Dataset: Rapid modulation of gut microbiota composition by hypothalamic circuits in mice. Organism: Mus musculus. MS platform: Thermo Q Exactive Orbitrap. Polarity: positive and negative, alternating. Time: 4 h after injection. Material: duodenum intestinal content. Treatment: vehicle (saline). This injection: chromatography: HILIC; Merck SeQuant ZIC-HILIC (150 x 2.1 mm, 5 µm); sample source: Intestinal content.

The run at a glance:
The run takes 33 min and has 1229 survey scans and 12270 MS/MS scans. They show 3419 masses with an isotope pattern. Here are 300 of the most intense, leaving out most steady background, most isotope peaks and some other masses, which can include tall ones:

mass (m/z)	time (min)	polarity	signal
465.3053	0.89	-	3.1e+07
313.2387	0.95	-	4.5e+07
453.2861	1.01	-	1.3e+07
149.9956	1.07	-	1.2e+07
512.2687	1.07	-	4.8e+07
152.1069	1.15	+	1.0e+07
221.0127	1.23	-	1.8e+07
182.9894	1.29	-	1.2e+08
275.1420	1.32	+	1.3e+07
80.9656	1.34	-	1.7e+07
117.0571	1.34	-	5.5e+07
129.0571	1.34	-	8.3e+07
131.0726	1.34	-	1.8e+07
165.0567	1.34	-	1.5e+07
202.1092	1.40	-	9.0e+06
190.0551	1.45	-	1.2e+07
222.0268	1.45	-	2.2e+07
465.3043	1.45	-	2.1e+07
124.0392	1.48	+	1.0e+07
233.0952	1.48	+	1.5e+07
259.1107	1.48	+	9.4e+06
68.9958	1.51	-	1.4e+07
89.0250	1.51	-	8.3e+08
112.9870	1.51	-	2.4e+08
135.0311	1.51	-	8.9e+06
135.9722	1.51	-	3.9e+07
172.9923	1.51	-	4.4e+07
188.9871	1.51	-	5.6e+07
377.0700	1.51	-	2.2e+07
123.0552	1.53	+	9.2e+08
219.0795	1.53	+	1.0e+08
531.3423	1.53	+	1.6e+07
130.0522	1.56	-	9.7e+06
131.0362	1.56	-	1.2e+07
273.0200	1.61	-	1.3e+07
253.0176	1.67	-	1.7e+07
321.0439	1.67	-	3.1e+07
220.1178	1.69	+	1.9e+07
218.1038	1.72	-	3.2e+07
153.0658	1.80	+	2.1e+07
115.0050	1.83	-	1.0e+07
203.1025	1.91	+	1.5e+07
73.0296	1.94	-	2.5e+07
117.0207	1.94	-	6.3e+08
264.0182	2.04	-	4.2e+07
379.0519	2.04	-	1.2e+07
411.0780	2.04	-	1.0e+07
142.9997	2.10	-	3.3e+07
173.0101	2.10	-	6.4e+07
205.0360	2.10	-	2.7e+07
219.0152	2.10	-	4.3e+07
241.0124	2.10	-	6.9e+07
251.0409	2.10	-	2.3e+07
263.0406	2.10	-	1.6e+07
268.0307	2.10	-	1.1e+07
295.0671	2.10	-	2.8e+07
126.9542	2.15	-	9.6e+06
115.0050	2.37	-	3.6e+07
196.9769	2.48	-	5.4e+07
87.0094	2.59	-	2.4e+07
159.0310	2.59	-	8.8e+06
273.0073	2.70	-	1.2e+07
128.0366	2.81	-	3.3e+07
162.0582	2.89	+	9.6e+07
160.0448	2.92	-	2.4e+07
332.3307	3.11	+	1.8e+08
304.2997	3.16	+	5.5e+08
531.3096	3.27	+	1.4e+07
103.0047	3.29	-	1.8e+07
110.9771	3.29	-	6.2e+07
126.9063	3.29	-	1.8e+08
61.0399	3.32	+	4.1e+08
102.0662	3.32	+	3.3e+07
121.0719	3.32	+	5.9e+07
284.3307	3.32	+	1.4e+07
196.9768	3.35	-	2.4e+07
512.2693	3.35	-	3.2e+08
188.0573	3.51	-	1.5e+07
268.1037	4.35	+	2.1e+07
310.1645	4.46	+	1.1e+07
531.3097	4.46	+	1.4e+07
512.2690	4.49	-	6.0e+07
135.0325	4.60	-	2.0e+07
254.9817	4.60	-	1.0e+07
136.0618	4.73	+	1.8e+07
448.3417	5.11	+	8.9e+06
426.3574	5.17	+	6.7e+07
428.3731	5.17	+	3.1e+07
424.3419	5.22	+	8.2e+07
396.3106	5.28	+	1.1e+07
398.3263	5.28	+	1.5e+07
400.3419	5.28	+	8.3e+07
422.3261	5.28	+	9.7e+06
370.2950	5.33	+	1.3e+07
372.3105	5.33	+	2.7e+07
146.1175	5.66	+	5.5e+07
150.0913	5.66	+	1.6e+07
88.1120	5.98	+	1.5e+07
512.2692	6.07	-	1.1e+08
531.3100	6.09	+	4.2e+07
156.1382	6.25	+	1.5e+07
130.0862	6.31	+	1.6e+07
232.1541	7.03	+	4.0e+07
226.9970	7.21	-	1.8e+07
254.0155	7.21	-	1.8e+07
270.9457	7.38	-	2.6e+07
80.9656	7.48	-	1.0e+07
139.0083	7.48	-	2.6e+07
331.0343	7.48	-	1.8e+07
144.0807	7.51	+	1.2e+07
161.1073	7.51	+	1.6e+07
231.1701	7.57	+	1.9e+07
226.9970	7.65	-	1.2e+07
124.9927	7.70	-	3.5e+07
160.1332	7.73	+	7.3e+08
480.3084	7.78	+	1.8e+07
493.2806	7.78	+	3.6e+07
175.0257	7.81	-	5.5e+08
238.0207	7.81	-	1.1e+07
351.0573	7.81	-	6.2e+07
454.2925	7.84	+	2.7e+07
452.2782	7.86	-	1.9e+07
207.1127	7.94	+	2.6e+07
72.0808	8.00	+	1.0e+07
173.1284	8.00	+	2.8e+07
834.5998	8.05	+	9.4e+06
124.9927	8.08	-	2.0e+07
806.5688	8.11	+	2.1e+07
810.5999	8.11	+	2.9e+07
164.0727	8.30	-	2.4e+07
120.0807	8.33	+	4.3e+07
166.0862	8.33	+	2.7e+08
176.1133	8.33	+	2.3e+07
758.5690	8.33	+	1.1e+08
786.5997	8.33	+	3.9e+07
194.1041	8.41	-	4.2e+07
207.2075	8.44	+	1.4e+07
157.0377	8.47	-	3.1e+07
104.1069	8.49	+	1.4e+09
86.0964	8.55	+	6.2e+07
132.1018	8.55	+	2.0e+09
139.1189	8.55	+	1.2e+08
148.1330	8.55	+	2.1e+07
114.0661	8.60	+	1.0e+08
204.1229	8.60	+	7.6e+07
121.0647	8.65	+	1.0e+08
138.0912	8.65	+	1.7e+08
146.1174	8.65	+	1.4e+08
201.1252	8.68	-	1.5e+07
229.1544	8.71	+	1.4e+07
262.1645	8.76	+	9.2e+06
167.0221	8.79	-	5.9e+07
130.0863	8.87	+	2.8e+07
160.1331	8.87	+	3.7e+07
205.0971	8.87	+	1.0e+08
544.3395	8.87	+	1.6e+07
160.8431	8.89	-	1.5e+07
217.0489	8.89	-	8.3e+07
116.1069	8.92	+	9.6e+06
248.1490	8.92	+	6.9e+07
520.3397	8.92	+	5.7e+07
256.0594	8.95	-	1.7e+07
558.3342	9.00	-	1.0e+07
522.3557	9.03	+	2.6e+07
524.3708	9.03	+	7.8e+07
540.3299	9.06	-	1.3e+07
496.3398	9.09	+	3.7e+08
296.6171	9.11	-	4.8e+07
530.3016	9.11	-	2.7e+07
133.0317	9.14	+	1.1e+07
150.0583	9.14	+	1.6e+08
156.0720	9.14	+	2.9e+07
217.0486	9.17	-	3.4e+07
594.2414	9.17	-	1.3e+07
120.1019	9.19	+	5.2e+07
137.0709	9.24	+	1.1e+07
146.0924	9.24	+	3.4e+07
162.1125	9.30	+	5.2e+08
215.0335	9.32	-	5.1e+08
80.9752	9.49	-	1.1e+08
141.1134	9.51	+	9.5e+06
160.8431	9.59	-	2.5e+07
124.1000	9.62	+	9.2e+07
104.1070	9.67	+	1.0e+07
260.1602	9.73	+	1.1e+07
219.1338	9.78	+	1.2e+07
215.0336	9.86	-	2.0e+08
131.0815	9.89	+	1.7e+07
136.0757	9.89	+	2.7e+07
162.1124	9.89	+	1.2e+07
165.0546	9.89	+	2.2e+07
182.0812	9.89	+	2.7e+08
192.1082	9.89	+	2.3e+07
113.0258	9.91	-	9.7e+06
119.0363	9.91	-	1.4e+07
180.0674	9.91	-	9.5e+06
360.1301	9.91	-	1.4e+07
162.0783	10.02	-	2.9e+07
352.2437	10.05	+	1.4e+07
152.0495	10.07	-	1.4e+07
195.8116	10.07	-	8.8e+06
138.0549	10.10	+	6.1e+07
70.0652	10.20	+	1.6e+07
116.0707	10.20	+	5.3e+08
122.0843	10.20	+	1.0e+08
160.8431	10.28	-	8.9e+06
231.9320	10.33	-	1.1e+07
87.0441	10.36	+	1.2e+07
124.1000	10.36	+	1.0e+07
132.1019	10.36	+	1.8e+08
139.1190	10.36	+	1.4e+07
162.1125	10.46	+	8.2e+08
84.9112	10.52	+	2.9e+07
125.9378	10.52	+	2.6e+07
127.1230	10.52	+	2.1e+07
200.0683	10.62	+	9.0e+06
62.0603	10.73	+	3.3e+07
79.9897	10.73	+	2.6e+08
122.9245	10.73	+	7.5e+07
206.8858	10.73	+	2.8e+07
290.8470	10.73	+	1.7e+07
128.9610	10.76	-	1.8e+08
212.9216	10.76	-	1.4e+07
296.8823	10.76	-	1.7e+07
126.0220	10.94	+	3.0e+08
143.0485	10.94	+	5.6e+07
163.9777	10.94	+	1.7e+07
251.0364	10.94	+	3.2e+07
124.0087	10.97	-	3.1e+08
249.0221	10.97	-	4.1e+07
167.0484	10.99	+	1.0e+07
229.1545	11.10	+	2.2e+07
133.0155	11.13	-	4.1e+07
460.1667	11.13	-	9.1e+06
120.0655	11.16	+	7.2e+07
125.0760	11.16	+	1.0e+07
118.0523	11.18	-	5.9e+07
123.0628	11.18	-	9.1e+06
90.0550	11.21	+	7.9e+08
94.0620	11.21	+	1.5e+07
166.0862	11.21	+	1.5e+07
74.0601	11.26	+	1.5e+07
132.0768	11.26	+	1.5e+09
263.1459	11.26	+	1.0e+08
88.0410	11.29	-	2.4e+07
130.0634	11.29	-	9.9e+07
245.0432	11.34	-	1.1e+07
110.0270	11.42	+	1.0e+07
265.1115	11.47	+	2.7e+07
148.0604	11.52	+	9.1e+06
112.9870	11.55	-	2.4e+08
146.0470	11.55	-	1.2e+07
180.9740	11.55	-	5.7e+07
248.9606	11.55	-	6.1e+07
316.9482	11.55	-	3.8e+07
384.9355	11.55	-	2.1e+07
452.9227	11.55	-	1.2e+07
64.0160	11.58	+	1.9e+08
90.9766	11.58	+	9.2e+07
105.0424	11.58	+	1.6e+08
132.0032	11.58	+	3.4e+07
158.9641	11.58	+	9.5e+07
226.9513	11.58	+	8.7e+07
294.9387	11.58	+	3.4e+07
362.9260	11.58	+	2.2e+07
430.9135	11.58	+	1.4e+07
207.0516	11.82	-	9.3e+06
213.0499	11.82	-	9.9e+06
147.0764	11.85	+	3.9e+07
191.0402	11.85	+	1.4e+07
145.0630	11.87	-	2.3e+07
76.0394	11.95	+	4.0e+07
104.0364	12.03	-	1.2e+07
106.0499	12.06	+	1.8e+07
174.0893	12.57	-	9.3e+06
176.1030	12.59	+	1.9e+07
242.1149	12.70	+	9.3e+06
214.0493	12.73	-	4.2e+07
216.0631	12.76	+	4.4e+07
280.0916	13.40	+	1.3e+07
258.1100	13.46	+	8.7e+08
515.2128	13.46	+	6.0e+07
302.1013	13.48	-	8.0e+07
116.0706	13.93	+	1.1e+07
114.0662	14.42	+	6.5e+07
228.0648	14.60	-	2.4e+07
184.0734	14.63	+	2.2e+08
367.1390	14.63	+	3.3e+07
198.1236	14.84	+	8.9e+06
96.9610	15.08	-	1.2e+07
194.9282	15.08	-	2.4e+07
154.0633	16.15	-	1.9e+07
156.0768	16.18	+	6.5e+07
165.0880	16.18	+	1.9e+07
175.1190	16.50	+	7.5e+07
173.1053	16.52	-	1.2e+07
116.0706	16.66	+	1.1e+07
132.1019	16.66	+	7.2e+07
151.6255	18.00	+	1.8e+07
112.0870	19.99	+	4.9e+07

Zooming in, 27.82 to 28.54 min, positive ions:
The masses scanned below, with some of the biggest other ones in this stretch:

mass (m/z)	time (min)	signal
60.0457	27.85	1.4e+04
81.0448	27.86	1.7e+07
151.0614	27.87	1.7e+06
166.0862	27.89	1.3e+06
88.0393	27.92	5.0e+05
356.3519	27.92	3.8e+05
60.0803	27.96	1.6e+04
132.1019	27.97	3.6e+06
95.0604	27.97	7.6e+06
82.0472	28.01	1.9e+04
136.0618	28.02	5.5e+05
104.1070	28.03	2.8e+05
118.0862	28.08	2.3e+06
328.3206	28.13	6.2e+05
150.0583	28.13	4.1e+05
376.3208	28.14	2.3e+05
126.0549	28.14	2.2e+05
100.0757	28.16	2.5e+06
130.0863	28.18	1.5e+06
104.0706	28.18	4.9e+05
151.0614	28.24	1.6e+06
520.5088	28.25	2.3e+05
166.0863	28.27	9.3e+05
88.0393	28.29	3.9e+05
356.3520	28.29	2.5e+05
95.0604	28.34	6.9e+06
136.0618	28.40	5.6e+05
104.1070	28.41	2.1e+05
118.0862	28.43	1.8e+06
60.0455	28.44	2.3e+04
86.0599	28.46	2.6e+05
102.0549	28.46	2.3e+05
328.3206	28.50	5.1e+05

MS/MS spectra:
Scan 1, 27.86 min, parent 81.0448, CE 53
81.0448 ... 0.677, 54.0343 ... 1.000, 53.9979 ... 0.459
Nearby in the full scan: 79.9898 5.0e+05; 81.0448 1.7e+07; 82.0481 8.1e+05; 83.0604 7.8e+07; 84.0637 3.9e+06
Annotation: Ion C4H5N2+, likely [M+H]+ of C4H4N2; structure open.
Assigned peaks: m/z 54.0343 C3H4N+ (HCN lost); m/z 81.0448 C4H5N2+ precursor

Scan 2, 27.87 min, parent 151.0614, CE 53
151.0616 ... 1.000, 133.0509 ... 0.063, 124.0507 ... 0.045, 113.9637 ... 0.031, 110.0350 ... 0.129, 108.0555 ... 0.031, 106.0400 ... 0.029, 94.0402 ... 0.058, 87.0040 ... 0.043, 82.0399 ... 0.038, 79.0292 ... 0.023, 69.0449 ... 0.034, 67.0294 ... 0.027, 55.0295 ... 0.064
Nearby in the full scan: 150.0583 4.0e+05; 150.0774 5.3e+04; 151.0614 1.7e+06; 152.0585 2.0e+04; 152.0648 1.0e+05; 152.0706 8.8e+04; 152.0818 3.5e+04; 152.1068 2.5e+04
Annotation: Composition C6H7N4O+; not identified further. Class: Imidazopyrimidines.
Assigned peaks: m/z 55.0295 C2H3N2+ (C4H4N2O lost); m/z 67.0294 C3H3N2+ (C3H4N2O lost); m/z 69.0449 C3H5N2+ (C3H2N2O lost); m/z 79.0292 C4H3N2+ (C2H4N2O lost); m/z 82.0399 C3H4N3+ (C3H3NO lost); m/z 94.0402 C4H4N3+ (C2H3NO lost); m/z 106.0400 C5H4N3+ (CH3NO lost); m/z 108.0555 C5H6N3+ (HNCO lost); m/z 110.0350 C4H4N3O+ (C2H3N lost); m/z 124.0507 C5H6N3O+ (HCN lost); m/z 133.0509 C6H5N4+ (H2O lost); m/z 151.0616 C6H7N4O+ precursor

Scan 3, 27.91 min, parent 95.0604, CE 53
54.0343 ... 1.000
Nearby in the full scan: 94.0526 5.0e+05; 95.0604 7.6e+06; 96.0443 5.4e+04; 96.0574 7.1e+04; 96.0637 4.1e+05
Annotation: Composition C5H7N2+; not identified further.
Assigned peaks: m/z 54.0343 C3H4N+ (C2H3N lost)

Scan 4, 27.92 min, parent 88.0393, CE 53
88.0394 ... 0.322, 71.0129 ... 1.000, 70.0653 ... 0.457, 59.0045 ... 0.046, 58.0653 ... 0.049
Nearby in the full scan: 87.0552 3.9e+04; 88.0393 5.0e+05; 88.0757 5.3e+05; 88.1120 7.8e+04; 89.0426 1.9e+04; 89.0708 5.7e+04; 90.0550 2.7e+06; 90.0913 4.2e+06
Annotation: Composition C3H6NO2+; not identified further.
Assigned peaks: m/z 71.0129 C3H3O2+ (NH3 lost); m/z 88.0394 C3H6NO2+ precursor

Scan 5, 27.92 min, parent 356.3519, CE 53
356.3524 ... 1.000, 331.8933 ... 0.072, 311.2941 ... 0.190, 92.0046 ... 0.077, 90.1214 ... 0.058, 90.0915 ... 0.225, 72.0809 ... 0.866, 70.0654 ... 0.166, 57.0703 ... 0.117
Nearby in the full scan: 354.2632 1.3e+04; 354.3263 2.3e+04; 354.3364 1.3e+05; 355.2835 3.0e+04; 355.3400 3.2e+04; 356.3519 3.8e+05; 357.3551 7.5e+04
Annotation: Ion C22H46NO2+, likely [M+H]+ of C22H45NO2; structure open. Class: Fatty Acyls.
Possible structures for C22H45NO2 [M+H]+ (probability): 2-(dimethylamino)ethyl octadecanoate, CCCCCCCCCCCCCCCCCC(=O)OCCN(C)C, p=28%; 1-(dimethylamino)ethyl octadecanoate, CCCCCCCCCCCCCCCCCC(=O)OC(C)N(C)C, p=4%; none of these, p=68%
Assigned peaks: m/z 57.0703 C4H9+; m/z 70.0654 C4H8N+; m/z 72.0809 C4H10N+; m/z 90.0915 C4H12NO+; m/z 311.2941 C20H39O2+ (C2H7N lost); m/z 356.3524 C22H46NO2+ precursor

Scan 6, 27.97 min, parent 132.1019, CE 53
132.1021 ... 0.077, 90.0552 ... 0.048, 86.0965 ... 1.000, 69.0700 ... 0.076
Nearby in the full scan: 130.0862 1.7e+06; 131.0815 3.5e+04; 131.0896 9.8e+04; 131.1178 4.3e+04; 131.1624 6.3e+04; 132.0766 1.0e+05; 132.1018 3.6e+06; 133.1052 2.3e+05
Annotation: Ion C6H14NO2+, likely [M+H]+ of C6H13NO2; structure open. Class: Carboxylic acids and derivatives.
Possible structures for C6H13NO2 [M+H]+ (probability): 2-(propylamino)propanoic acid, CCCNC(C)C(=O)O, p=10%; Leucine, CC(C)CC(N)C(=O)O, p=9%; none of these, p=81%
Assigned peaks: m/z 69.0700 C5H9+ (CH5NO2 lost); m/z 86.0965 C5H12N+ (CH2O2 lost); m/z 90.0552 C3H8NO2+ (C3H6 lost); m/z 132.1021 C6H14NO2+ precursor

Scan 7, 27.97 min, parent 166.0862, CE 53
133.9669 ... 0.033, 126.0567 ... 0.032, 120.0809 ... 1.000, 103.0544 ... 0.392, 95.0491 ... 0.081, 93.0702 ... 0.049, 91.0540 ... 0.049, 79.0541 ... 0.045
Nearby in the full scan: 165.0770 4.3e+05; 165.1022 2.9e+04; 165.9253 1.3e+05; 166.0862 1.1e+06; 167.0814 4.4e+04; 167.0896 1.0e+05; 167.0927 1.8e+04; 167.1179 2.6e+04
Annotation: Phenylalanine, C9H11NO2, [M+H]+, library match (level 2). SMILES NC(Cc1ccccc1)C(=O)O. Class: Carboxylic acids and derivatives.
Assigned peaks: m/z 79.0541 C6H7+ (*c1ccccc1); m/z 91.0540 C7H7+ benzyl/tropylium; m/z 93.0702 C7H9+ (*Cc1ccccc1); m/z 95.0491 C6H7O+ (C3H5NO lost); m/z 103.0544 C8H7+ (CH5NO2 lost); m/z 120.0809 C8H10N+ phenylalanine immonium

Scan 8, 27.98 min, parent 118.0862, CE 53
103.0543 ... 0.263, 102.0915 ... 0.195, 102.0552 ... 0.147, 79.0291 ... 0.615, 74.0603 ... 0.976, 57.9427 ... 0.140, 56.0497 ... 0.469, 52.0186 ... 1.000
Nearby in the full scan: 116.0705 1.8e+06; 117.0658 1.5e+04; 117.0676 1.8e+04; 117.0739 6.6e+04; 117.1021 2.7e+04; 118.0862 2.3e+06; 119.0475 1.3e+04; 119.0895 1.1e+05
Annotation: Composition C5H12NO2+; not identified further.
Assigned peaks: m/z 52.0186 C3H2N+; m/z 56.0497 C3H6N+ (C2H6O2 lost); m/z 74.0603 C3H8NO+ (C2H4O lost); m/z 102.0552 C4H8NO2+ (CH4 lost)

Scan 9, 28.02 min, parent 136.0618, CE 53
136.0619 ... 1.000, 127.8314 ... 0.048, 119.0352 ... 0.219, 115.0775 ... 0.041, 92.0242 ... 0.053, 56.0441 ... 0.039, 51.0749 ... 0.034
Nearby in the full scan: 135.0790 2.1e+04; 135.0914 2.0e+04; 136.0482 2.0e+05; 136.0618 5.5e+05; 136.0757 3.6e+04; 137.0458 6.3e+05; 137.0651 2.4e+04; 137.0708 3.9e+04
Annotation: Composition C5H6N5+; not identified further. Class: Imidazopyrimidines.
Assigned peaks: m/z 92.0242 C4H2N3+ (CH4N2 lost); m/z 119.0352 C5H3N4+ (NH3 lost); m/z 136.0619 C5H6N5+ precursor

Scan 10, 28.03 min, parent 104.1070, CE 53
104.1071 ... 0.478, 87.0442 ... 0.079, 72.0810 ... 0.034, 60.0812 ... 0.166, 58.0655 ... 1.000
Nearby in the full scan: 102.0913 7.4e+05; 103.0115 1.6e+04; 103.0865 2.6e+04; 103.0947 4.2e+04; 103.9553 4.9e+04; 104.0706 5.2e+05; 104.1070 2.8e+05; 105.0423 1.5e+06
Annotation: Composition C5H14NO+; not identified further. Class: Organonitrogen compounds.
Assigned peaks: m/z 58.0655 C3H8N+ (C2H6O lost); m/z 60.0812 C3H10N+ (C2H4O lost); m/z 104.1071 C5H14NO+ precursor

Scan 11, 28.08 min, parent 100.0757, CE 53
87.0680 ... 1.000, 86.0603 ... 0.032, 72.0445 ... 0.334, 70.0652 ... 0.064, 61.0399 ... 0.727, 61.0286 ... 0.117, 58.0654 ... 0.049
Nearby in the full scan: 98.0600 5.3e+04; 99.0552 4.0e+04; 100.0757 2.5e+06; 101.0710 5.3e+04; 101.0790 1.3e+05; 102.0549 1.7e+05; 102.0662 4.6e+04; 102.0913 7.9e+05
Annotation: Composition C5H10NO+; not identified further.
Assigned peaks: m/z 58.0654 C3H8N+ (C2H2O lost); m/z 70.0652 C4H8N+ (CH2O lost); m/z 72.0445 C3H6NO+ (C2H4 lost)

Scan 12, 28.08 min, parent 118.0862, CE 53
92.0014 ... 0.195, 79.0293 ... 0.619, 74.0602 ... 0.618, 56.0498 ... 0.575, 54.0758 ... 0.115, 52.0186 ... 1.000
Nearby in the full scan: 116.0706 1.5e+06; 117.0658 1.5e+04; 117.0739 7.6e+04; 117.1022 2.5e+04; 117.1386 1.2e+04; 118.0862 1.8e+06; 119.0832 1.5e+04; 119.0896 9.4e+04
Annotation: Composition C5H12NO2+; not identified further.
Assigned peaks: m/z 52.0186 C3H2N+; m/z 56.0498 C3H6N+ (C2H6O2 lost); m/z 74.0602 C3H8NO+ (C2H4O lost)

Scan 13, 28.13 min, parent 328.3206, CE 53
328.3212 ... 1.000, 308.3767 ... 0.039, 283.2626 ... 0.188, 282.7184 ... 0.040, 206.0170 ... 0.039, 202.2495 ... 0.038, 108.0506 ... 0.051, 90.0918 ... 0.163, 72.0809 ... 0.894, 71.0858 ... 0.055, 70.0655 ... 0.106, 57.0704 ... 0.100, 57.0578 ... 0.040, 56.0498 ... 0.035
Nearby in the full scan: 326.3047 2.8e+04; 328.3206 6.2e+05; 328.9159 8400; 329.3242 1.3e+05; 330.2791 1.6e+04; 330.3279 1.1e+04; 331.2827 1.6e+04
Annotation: Ion C20H42NO2+, likely [M+H]+ of C20H41NO2; structure open. Class: Fatty Acyls.
Possible structures for C20H41NO2 [M+H]+ (probability): 2-(dimethylamino)ethyl hexadecanoate, CCCCCCCCCCCCCCCC(=O)OCCN(C)C, p=16%; 1-(dimethylamino)ethyl hexadecanoate, CCCCCCCCCCCCCCCC(=O)OC(C)N(C)C, p=9%; none of these, p=75%
Assigned peaks: m/z 57.0704 C4H9+; m/z 70.0655 C4H8N+; m/z 71.0858 C5H11+; m/z 72.0809 C4H10N+; m/z 90.0918 C4H12NO+; m/z 283.2626 C18H35O2+ (C2H7N lost); m/z 328.3212 C20H42NO2+ precursor

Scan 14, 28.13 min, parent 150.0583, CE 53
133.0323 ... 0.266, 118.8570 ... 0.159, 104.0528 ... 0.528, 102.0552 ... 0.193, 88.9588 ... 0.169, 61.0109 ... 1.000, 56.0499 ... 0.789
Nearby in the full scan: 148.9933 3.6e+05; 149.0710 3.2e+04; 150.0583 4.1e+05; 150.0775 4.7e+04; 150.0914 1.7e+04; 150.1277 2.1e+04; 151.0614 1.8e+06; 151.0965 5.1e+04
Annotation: Methionine, C5H11NO2S, [M+H]+, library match (level 2). SMILES CSCCC(N)C(=O)O. (Organic acids and derivatives > Carboxylic acids and derivatives).
Assigned peaks: m/z 56.0499 C3H6N+ (C2H6O2S lost); m/z 61.0109 C2H5S+ (C3H7NO2 lost); m/z 102.0552 C4H8NO2+ (CH4S lost); m/z 104.0528 C4H10NS+ (CH2O2 lost); m/z 133.0323 C5H9O2S+ (NH3 lost)

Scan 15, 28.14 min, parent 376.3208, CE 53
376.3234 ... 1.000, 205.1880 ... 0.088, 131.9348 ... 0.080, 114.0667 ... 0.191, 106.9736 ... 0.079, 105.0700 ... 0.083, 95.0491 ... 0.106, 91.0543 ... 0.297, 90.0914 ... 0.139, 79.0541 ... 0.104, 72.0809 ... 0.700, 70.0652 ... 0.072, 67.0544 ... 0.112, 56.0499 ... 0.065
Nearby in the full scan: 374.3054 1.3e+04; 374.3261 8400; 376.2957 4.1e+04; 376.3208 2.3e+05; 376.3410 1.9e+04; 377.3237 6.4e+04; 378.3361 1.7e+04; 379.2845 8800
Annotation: Ion C24H42NO2+, likely [M+H]+ of C24H41NO2; structure open. Class: Fatty Acyls.
Possible structures for C24H41NO2 [M+H]+ (probability): CCCCCC=CCC=CCC=CCC=CCCCC(=O)OCCN(C)C, p=46%; CCCCCCC#CC1CCCC1CC=CCCCC(=O)OCCN(C)C, p=9%; N-(4-hydroxybutyl)icosa-5,8,11,14-tetraenamide, CCCCCC=CCC=CCC=CCC=CCCCC(=O)NCCCCO, p=8%; none of these, p=37%
Assigned peaks: m/z 56.0499 C3H6N+; m/z 67.0544 C5H7+; m/z 70.0652 C4H8N+; m/z 72.0809 C4H10N+; m/z 79.0541 C6H7+; m/z 90.0914 C4H12NO+; m/z 91.0543 C7H7+; m/z 95.0491 C6H7O+; m/z 105.0700 C8H9+; m/z 376.3234 C24H42NO2+ precursor

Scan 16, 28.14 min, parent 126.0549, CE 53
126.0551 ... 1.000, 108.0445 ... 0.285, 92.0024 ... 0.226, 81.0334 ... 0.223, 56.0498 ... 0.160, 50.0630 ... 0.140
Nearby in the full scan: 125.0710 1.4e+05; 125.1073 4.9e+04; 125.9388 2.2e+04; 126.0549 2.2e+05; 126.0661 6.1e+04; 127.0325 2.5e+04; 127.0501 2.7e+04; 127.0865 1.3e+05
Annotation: Composition C6H8NO2+; not identified further.
Possible structures for C6H7NO2 [M+H]+ (probability): aminohydroquinone, Nc1cc(O)ccc1O, p=7%; 6-hydroxy-4-methyl-1H-pyridin-2-one, Cc1cc(O)nc(O)c1, p=6%; none of these, p=87%
Assigned peaks: m/z 56.0498 C3H6N+ (C3H2O2 lost); m/z 81.0334 C5H5O+ (CH3NO lost); m/z 108.0445 C6H6NO+ (H2O lost); m/z 126.0551 C6H8NO2+ precursor

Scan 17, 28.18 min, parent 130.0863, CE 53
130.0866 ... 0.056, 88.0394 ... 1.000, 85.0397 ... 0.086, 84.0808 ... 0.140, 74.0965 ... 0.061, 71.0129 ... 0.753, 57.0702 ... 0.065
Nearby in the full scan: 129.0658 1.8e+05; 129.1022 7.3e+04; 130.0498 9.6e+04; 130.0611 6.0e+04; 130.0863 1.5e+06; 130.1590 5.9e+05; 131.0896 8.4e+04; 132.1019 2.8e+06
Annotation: Ion C6H12NO2+, likely [M+H]+ of C6H11NO2; structure open.
Possible structures for C6H11NO2 [M+H]+ (probability): CC(C)NC(=O)C=CO (in silico), p=9%; 3-propoxyprop-2-enamide, CCCOC=CC(N)=O, p=3%; 3-hydroxy-N-propylprop-2-enamide, CCCNC(=O)C=CO, p=3%; none of these, p=85%
Assigned peaks: m/z 57.0702 C4H9+ (C2H3NO2 lost); m/z 71.0129 C3H3O2+ (C3H9N lost); m/z 74.0965 C4H12N+ (C2O2 lost); m/z 84.0808 C5H10N+ (CH2O2 lost); m/z 88.0394 C3H6NO2+ (C3H6 lost); m/z 130.0866 C6H12NO2+ precursor

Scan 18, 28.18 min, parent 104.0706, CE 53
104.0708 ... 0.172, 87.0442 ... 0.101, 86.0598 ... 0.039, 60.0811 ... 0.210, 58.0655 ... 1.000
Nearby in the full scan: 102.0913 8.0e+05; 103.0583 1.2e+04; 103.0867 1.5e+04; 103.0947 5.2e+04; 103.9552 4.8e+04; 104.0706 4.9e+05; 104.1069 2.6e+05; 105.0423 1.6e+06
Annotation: Ion C4H10NO2+, likely [M+H]+ of C4H9NO2; structure open.
Assigned peaks: m/z 58.0655 C3H8N+ (CH2O2 lost); m/z 60.0811 C3H10N+ (CO2 lost); m/z 87.0442 C4H7O2+ (NH3 lost); m/z 104.0708 C4H10NO2+ precursor

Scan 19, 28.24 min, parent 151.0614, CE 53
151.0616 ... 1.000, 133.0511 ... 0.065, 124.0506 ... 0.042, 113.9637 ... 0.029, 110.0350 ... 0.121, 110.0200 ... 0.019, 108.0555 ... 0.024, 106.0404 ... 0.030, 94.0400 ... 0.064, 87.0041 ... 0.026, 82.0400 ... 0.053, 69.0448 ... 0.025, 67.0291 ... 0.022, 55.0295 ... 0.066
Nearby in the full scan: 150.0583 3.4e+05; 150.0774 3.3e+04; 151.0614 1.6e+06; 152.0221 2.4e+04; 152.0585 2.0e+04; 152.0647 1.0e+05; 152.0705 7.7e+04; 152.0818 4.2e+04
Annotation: Composition C6H7N4O+; not identified further. Class: Imidazopyrimidines.
Assigned peaks: m/z 55.0295 C2H3N2+ (C4H4N2O lost); m/z 67.0291 C3H3N2+ (C3H4N2O lost); m/z 69.0448 C3H5N2+ (C3H2N2O lost); m/z 82.0400 C3H4N3+ (C3H3NO lost); m/z 94.0400 C4H4N3+ (C2H3NO lost); m/z 106.0404 C5H4N3+ (CH3NO lost); m/z 108.0555 C5H6N3+ (HNCO lost); m/z 110.0350 C4H4N3O+ (C2H3N lost); m/z 124.0506 C5H6N3O+ (HCN lost); m/z 133.0511 C6H5N4+ (H2O lost); m/z 151.0616 C6H7N4O+ precursor

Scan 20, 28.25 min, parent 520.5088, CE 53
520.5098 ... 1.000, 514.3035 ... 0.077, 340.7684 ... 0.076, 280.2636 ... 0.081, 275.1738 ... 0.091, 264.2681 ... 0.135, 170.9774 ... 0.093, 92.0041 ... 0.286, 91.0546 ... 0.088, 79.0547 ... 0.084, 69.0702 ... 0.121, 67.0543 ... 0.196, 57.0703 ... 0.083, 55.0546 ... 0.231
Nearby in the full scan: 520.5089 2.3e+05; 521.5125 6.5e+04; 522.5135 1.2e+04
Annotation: Lipid: Cer 18:1;O2/16:0 (C34H67NO3, [M+H-H2O]+). Double-bond positions are not determined.
Assigned peaks: m/z 55.0546 C4H7+; m/z 57.0703 C4H9+; m/z 67.0543 C5H7+; m/z 69.0702 C5H9+; m/z 79.0547 C6H7+; m/z 91.0546 C7H7+; m/z 264.2681 C18H34N+; m/z 280.2636 C18H34NO+; m/z 520.5098 C34H66NO2+ precursor

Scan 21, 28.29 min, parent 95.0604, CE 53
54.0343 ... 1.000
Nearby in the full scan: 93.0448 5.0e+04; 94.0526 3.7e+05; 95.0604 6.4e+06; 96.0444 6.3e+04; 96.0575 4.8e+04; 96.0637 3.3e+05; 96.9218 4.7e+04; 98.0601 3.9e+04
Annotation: Composition C5H7N2+; not identified further.
Assigned peaks: m/z 54.0343 C3H4N+ (C2H3N lost)

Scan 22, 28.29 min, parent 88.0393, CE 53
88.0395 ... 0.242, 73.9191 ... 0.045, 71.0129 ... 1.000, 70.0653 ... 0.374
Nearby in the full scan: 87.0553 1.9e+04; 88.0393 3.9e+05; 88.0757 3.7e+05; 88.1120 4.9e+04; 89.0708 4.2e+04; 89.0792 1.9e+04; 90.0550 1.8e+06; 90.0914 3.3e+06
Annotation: Composition C3H6NO2+; not identified further.
Assigned peaks: m/z 71.0129 C3H3O2+ (NH3 lost); m/z 88.0395 C3H6NO2+ precursor

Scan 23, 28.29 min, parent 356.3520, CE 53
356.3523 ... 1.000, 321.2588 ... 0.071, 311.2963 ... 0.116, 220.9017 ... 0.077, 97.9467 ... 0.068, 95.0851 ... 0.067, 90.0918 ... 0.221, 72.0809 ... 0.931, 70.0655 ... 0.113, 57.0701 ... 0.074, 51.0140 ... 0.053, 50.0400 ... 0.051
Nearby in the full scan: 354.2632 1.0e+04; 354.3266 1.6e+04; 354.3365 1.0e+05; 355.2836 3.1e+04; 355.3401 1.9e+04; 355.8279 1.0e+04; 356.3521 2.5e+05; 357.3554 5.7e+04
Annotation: Ion C22H46NO2+, likely [M+H]+ of C22H45NO2; structure open. Class: Fatty Acyls.
Possible structures for C22H45NO2 [M+H]+ (probability): 2-(dimethylamino)ethyl octadecanoate, CCCCCCCCCCCCCCCCCC(=O)OCCN(C)C, p=28%; 1-(dimethylamino)ethyl octadecanoate, CCCCCCCCCCCCCCCCCC(=O)OC(C)N(C)C, p=4%; none of these, p=68%
Assigned peaks: m/z 57.0701 C4H9+; m/z 70.0655 C4H8N+; m/z 72.0809 C4H10N+; m/z 90.0918 C4H12NO+; m/z 95.0851 C7H11+; m/z 356.3523 C22H46NO2+ precursor

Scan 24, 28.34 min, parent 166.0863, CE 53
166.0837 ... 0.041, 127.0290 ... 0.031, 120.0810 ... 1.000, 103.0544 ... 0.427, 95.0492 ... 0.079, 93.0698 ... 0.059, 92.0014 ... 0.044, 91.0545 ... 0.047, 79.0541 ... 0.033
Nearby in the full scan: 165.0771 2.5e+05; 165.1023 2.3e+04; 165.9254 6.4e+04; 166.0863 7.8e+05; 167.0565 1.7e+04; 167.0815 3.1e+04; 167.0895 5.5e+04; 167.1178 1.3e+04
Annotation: [M+H]+ of Phenylalanine (C9H11NO2); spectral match. c1cccc(CC(N)C(=O)O)c1. Class: Organic acids and derivatives > Carboxylic acids and derivatives.
Assigned peaks: m/z 79.0541 C6H7+ (*c1ccccc1); m/z 91.0545 C7H7+ benzyl/tropylium; m/z 93.0698 C7H9+ (*Cc1ccccc1); m/z 95.0492 C6H7O+ (C3H5NO lost); m/z 103.0544 C8H7+ (CH5NO2 lost); m/z 120.0810 C8H10N+ phenylalanine immonium

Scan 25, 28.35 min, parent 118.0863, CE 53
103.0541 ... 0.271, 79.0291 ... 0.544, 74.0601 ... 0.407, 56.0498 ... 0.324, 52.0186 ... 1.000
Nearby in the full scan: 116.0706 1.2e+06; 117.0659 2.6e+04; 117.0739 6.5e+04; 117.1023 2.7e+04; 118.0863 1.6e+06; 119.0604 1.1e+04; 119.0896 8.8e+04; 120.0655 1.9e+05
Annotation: Composition C5H12NO2+; not identified further.
Assigned peaks: m/z 52.0186 C3H2N+; m/z 56.0498 C3H6N+ (C2H6O2 lost); m/z 74.0601 C3H8NO+ (C2H4O lost)

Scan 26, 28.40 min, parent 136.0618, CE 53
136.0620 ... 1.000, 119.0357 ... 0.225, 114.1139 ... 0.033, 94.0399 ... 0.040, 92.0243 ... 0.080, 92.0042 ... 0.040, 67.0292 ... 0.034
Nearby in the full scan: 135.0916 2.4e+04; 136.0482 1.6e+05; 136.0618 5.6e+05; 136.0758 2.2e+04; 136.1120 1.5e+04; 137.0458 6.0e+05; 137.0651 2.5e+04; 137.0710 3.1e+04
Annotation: Composition C5H6N5+; not identified further. Class: Imidazopyrimidines.
Assigned peaks: m/z 67.0292 C3H3N2+ (C2H3N3 lost); m/z 92.0243 C4H2N3+ (CH4N2 lost); m/z 94.0399 C4H4N3+ (CH2N2 lost); m/z 119.0357 C5H3N4+ (NH3 lost); m/z 136.0620 C5H6N5+ precursor

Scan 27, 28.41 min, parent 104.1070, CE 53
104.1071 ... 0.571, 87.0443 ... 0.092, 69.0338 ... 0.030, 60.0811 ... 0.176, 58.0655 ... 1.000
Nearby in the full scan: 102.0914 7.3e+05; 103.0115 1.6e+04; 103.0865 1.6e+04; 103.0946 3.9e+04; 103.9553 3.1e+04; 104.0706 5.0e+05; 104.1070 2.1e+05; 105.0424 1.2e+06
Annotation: Composition C5H14NO+; not identified further. Class: Organonitrogen compounds.
Assigned peaks: m/z 58.0655 C3H8N+ (C2H6O lost); m/z 60.0811 C3H10N+ (C2H4O lost); m/z 104.1071 C5H14NO+ precursor

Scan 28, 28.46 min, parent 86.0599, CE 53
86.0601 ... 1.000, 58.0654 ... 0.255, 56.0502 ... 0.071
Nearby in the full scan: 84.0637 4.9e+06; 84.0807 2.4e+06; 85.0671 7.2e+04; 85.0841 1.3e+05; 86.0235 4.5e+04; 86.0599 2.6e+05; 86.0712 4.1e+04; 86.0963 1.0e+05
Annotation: Composition C4H8NO+; not identified further.
Assigned peaks: m/z 56.0502 C3H6N+ (CH2O lost); m/z 58.0654 C3H8N+ (CO lost); m/z 86.0601 C4H8NO+ precursor

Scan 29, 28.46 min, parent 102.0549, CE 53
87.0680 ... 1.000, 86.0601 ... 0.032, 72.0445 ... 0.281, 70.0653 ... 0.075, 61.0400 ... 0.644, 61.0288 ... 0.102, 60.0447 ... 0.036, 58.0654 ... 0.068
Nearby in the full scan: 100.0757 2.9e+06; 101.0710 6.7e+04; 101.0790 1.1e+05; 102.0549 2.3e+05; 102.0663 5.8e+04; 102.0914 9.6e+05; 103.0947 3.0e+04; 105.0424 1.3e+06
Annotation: Composition C4H8NO2+; not identified further. Possibly formed in the source. Some main peaks are unassigned, so the spectrum may be mixed. The spectrum may be mixed.

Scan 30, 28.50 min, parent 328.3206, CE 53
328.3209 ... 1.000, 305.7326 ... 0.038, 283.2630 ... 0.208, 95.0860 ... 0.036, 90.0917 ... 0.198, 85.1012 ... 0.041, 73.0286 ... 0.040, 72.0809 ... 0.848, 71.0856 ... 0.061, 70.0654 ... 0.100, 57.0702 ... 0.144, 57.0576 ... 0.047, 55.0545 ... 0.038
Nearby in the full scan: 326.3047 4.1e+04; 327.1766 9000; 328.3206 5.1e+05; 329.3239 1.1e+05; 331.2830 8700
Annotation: Ion C20H42NO2+, likely [M+H]+ of C20H41NO2; structure open. Class: Fatty Acyls.
Possible structures for C20H41NO2 [M+H]+ (probability): 2-(dimethylamino)ethyl hexadecanoate, CCCCCCCCCCCCCCCC(=O)OCCN(C)C, p=16%; 1-(dimethylamino)ethyl hexadecanoate, CCCCCCCCCCCCCCCC(=O)OC(C)N(C)C, p=9%; none of these, p=75%
Assigned peaks: m/z 55.0545 C4H7+; m/z 57.0702 C4H9+; m/z 70.0654 C4H8N+; m/z 71.0856 C5H11+; m/z 72.0809 C4H10N+; m/z 73.0286 C3H5O2+; m/z 85.1012 C6H13+; m/z 90.0917 C4H12NO+; m/z 95.0860 C7H11+; m/z 283.2630 C18H35O2+ (C2H7N lost); m/z 328.3209 C20H42NO2+ precursor

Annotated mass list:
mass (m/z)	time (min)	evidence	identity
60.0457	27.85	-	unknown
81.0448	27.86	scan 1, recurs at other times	probably C4H4N2 [M+H]+ (perhaps background, or a peak's tail)
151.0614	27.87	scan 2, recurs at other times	C6H7N4O+ (perhaps background, or a peak's tail)
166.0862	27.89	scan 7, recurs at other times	putatively Phenylalanine, C9H11NO2 [M+H]+ (perhaps background, or a peak's tail)
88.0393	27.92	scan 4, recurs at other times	C3H6NO2+ (perhaps background, or a peak's tail)
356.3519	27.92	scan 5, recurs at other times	probably C22H45NO2 [M+H]+ (perhaps background, or a peak's tail)
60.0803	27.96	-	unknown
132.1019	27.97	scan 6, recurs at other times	probably C6H13NO2 [M+H]+ (perhaps background, or a peak's tail)
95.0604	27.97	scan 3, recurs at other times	C5H7N2+ (perhaps background, or a peak's tail)
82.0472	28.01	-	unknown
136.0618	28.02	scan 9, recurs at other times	C5H6N5+ (perhaps background, or a peak's tail)
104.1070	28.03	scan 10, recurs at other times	C5H14NO+ (perhaps background, or a peak's tail)
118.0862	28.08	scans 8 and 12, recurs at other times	C5H12NO2+ (perhaps background, or a peak's tail)
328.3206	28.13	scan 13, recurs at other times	probably C20H41NO2 [M+H]+ (perhaps background, or a peak's tail)
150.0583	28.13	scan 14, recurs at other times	putatively Methionine, C5H11NO2S [M+H]+ (perhaps background, or a peak's tail)
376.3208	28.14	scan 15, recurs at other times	probably C24H41NO2 [M+H]+ (perhaps background, or a peak's tail)
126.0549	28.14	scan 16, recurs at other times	C6H8NO2+ (perhaps background, or a peak's tail)
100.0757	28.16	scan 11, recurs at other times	C5H10NO+ (perhaps background, or a peak's tail)
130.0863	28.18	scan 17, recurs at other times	probably C6H11NO2 [M+H]+ (perhaps background, or a peak's tail)
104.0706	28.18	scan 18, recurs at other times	probably C4H9NO2 [M+H]+ (perhaps background, or a peak's tail)
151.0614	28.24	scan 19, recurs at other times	C6H7N4O+ (perhaps background, or a peak's tail)
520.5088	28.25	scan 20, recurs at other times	Cer 18:1;O2/16:0, C34H67NO3 [M+H-H2O]+ (perhaps background, or a peak's tail)
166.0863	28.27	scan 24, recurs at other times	putatively Phenylalanine, C9H11NO2 [M+H]+ (perhaps background, or a peak's tail)
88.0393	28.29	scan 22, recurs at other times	C3H6NO2+ (perhaps background, or a peak's tail)
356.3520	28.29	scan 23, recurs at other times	probably C22H45NO2 [M+H]+ (perhaps background, or a peak's tail)
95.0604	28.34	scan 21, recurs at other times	C5H7N2+ (perhaps background, or a peak's tail)
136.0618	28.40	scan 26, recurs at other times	C5H6N5+ (perhaps background, or a peak's tail)
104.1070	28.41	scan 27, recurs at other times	C5H14NO+ (perhaps background, or a peak's tail)
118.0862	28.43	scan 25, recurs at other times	C5H12NO2+ (perhaps background, or a peak's tail)
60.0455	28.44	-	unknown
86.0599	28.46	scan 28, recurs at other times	C4H8NO+ (perhaps background, or a peak's tail)
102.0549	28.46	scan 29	probably C4H8NO2+ (the spectrum may be mixed)
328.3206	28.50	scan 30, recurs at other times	probably C20H41NO2 [M+H]+ (perhaps background, or a peak's tail)